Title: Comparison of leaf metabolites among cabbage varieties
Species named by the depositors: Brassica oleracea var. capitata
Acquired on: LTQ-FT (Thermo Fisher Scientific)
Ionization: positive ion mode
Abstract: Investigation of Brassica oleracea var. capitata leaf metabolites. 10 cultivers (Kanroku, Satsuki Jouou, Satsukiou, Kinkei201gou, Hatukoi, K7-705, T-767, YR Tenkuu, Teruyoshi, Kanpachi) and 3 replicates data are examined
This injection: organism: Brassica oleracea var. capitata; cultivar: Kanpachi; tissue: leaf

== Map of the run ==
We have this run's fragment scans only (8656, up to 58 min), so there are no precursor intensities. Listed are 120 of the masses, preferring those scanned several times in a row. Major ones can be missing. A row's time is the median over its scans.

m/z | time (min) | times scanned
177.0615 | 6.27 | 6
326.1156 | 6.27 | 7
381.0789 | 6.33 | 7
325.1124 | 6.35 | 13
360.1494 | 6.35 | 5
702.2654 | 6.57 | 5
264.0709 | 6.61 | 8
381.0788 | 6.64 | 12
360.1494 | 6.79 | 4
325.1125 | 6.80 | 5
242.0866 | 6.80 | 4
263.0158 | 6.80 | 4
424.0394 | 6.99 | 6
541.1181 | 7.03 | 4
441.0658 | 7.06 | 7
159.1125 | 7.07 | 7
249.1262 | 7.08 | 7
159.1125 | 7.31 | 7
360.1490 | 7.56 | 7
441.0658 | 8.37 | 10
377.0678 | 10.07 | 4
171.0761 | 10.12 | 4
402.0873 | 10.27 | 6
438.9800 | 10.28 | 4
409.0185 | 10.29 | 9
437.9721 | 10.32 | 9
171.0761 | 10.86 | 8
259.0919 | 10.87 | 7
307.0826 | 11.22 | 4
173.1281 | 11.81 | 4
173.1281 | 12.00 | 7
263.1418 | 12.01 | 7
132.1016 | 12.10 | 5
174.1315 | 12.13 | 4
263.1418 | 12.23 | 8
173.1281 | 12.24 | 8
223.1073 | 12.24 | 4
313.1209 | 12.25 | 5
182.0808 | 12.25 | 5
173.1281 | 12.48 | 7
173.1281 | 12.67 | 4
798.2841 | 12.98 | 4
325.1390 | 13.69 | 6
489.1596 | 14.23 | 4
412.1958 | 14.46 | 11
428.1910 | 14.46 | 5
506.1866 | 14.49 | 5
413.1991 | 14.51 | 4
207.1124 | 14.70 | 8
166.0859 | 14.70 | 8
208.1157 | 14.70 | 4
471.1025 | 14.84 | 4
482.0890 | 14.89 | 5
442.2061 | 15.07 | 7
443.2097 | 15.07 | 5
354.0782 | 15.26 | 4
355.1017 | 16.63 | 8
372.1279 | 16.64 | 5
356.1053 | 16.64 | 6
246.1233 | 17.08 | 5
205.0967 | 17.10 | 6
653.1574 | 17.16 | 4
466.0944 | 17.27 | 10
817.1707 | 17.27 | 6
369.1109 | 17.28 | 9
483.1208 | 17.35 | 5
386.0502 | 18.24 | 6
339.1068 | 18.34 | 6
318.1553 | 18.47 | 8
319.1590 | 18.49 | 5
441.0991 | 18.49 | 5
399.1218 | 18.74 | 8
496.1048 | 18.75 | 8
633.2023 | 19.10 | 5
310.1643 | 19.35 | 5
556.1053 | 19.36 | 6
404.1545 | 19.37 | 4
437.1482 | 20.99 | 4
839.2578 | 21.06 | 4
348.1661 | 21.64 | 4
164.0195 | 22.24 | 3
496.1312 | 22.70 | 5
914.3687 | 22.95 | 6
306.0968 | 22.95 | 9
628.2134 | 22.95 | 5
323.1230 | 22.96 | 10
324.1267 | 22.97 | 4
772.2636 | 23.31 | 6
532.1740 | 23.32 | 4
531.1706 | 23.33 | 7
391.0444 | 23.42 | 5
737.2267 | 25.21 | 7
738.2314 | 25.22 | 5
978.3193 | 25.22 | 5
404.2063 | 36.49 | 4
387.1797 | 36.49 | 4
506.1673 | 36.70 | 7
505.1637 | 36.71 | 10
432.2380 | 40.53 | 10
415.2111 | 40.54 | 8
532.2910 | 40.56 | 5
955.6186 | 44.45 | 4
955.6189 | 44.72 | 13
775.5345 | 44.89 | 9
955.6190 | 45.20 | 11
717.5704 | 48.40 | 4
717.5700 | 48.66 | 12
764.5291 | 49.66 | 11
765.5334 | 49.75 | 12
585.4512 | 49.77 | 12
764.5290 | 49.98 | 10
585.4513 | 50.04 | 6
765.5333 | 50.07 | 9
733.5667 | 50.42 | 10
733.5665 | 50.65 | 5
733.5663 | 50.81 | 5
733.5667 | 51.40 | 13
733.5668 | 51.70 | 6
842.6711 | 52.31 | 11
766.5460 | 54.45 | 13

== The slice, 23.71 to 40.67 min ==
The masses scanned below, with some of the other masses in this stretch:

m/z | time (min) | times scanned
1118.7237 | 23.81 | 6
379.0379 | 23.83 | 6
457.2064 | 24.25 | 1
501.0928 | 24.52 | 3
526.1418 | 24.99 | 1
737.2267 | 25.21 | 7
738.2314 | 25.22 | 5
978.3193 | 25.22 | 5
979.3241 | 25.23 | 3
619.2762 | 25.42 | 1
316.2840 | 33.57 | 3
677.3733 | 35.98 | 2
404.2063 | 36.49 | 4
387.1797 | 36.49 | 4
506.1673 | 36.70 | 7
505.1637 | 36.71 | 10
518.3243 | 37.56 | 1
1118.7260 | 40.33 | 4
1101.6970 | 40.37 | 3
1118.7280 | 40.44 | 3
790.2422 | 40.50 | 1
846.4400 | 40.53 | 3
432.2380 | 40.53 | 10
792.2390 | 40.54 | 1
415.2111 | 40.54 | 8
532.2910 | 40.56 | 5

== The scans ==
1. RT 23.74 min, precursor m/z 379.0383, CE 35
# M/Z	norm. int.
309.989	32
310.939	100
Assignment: Likely inorganic or metal-containing ion. A better scan would help confirm this. (p = 0.78)

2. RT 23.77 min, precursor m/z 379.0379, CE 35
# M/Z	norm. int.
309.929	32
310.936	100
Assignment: Likely inorganic or metal-containing ion. A better scan would help confirm this. (p = 0.78)

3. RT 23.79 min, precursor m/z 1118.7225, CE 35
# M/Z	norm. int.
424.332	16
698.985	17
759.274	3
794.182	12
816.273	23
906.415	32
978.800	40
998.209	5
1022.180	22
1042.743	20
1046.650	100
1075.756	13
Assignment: Ion formula probably C60H96N9O11+. This ion alone may not settle the call. Much of the strong signal is not assigned to this ion.

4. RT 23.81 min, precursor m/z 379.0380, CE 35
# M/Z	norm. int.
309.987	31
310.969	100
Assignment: Likely inorganic or metal-containing ion. A better scan would help confirm this. (p = 0.78)

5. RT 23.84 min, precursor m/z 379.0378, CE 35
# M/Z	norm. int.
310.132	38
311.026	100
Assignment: Likely inorganic or metal-containing ion. A better scan would help confirm this. (p = 0.78)

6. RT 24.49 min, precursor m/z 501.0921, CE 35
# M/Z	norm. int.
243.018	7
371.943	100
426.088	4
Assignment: Likely inorganic or metal-containing ion. (p = 0.65)

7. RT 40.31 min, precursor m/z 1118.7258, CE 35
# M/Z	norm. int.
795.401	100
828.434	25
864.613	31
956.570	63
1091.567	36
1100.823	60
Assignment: Tentatively Aureobasidin A, CCC(C)C1NC(=O)C2CCCN2C(=O)C(Cc2ccccc2)N(C)C(=O)C(Cc2ccccc2)NC(=O)C(C(C)C)N(C)C(=O)C(C(C)CC)OC(=O)C(C(C)(C)O)N(C)C(=O)C(CC(C)C)NC(=O)C(C(C)C)N(C)C1=O or a related isomer (C60H92N8O11, [M+NH4]+). This ion alone may not settle the call. (p = 0.52).
Peak formulas, by exact mass: m/z 828.434 C48H62NO11+; m/z 795.401 C39H55N8O10+

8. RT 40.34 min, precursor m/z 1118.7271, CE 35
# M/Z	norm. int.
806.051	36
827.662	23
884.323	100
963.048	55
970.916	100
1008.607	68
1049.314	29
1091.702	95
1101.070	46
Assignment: Ion formula probably C60H96N9O11+. This ion alone may not settle the call. Much of the strong signal is not assigned to this ion.

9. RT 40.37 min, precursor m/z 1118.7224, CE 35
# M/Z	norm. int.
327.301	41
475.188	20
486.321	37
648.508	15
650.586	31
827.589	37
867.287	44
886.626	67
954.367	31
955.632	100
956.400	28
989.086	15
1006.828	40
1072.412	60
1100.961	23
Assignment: Tentatively Aureobasidin A, CCC(C)C1NC(=O)C2CCCN2C(=O)C(Cc2ccccc2)N(C)C(=O)C(Cc2ccccc2)NC(=O)C(C(C)C)N(C)C(=O)C(C(C)CC)OC(=O)C(C(C)(C)O)N(C)C(=O)C(CC(C)C)NC(=O)C(C(C)C)N(C)C1=O or a related isomer (C60H92N8O11, [M+NH4]+). This ion alone may not settle the call. (p = 0.50)

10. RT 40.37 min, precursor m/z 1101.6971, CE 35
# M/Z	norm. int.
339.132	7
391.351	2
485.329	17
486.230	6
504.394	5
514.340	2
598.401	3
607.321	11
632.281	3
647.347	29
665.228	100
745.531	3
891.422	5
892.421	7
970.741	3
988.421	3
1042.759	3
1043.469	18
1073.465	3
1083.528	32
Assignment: Tentatively Aureobasidin A, CCC(C)C1NC(=O)C2CCCN2C(=O)C(Cc2ccccc2)N(C)C(=O)C(Cc2ccccc2)NC(=O)C(C(C)C)N(C)C(=O)C(C(C)CC)OC(=O)C(C(C)(C)O)N(C)C(=O)C(CC(C)C)NC(=O)C(C(C)C)N(C)C1=O or a related isomer (C60H92N8O11, [M+H]+). A better scan would help confirm this. (p = 0.52).
Peak formulas, by exact mass: m/z 665.228 C30H33N8O10+

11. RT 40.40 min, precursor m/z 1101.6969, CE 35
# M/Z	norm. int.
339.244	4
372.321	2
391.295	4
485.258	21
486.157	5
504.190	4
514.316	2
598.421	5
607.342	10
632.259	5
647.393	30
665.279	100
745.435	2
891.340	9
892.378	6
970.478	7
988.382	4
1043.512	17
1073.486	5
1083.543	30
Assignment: Tentatively Aureobasidin A, CCC(C)C1NC(=O)C2CCCN2C(=O)C(Cc2ccccc2)N(C)C(=O)C(Cc2ccccc2)NC(=O)C(C(C)C)N(C)C(=O)C(C(C)CC)OC(=O)C(C(C)(C)O)N(C)C(=O)C(CC(C)C)NC(=O)C(C(C)C)N(C)C1=O or a related isomer (C60H92N8O11, [M+H]+). (p = 0.56).
Peak formulas, by exact mass: m/z 665.279 C34H41N4O10+

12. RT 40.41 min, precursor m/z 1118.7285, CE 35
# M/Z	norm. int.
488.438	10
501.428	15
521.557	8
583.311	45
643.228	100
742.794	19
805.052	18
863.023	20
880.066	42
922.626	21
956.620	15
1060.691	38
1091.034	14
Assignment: Ion formula probably C60H96N9O11+. This ion alone may not settle the call.

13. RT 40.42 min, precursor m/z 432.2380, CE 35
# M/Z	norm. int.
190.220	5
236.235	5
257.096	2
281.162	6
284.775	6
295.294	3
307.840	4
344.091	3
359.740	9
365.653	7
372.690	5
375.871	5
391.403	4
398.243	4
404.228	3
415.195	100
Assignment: Ion formula probably C24H34NO6+. A better scan would help confirm this.

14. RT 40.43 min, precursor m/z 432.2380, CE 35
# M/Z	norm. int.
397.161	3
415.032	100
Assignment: Ion formula probably C24H34NO6+. A better scan would help confirm this. Much of the strong signal is not assigned to this ion.

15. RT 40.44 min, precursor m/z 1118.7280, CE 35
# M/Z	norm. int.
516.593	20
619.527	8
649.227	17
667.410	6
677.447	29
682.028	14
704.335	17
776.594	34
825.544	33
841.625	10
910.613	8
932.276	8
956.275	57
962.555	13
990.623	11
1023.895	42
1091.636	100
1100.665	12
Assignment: Ion formula probably C60H96N9O11+. This ion alone may not settle the call. Much of the strong signal is not assigned to this ion.

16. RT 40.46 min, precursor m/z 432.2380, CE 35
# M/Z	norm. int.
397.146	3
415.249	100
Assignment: Ion formula probably C24H34NO6+. A better scan would help confirm this. Much of the strong signal is not assigned to this ion.

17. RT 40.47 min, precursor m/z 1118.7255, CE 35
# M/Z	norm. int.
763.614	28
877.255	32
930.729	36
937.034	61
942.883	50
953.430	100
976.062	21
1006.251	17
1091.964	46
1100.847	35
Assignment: Ion formula probably C60H96N9O11+. This ion alone may not settle the call. Much of the strong signal is not assigned to this ion.

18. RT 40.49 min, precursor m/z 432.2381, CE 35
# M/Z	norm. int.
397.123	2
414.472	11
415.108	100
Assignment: Ion formula probably C24H34NO6+. A better scan would help confirm this. Much of the strong signal is not assigned to this ion.

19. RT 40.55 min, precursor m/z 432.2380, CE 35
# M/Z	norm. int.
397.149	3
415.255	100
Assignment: Ion formula probably C24H34NO6+. A better scan would help confirm this. Much of the strong signal is not assigned to this ion.

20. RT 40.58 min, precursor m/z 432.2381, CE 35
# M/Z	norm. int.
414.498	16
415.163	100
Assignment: Ion formula probably C24H34NO6+. A better scan would help confirm this. Much of the strong signal is not assigned to this ion.

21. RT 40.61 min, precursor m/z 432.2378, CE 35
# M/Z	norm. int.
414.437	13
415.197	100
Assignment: Ion formula probably C24H34NO6+. A better scan would help confirm this.

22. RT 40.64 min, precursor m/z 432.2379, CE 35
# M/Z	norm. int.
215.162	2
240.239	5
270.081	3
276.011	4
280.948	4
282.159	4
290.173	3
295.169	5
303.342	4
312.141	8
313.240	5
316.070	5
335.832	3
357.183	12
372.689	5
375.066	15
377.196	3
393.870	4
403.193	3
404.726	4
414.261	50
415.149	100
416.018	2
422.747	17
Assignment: Ion formula probably C24H34NO6+. A better scan would help confirm this. Much of the strong signal is not assigned to this ion.

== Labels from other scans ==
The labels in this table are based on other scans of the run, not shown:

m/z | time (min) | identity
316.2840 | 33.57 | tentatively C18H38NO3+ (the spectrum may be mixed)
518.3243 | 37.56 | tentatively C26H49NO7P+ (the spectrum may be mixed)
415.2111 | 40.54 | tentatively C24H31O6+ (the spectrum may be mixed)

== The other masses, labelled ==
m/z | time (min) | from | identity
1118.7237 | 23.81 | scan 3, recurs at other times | tentatively C60H96N9O11+ (the spectrum may be mixed) (perhaps background, or a peak's tail)
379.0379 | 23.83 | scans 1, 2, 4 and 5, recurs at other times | probably an inorganic or metal-containing ion (perhaps background, or a peak's tail)
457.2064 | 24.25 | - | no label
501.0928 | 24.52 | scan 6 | probably an inorganic or metal-containing ion
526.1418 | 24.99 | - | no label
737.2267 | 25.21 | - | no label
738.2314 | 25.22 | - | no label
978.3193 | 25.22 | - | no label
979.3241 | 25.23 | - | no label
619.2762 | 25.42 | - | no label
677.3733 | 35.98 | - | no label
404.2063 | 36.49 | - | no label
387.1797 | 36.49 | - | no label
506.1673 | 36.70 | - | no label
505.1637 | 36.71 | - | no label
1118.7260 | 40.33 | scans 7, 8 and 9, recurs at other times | tentatively Aureobasidin A or an isomer, C60H92N8O11 [M+NH4]+ (perhaps background, or a peak's tail)
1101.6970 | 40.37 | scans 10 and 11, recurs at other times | tentatively Aureobasidin A or an isomer, C60H92N8O11 [M+H]+ (perhaps background, or a peak's tail)
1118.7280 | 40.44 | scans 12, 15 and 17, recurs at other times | tentatively C60H96N9O11+ (perhaps background, or a peak's tail)
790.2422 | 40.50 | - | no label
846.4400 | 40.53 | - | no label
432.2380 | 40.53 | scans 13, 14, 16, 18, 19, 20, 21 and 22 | tentatively C24H34NO6+
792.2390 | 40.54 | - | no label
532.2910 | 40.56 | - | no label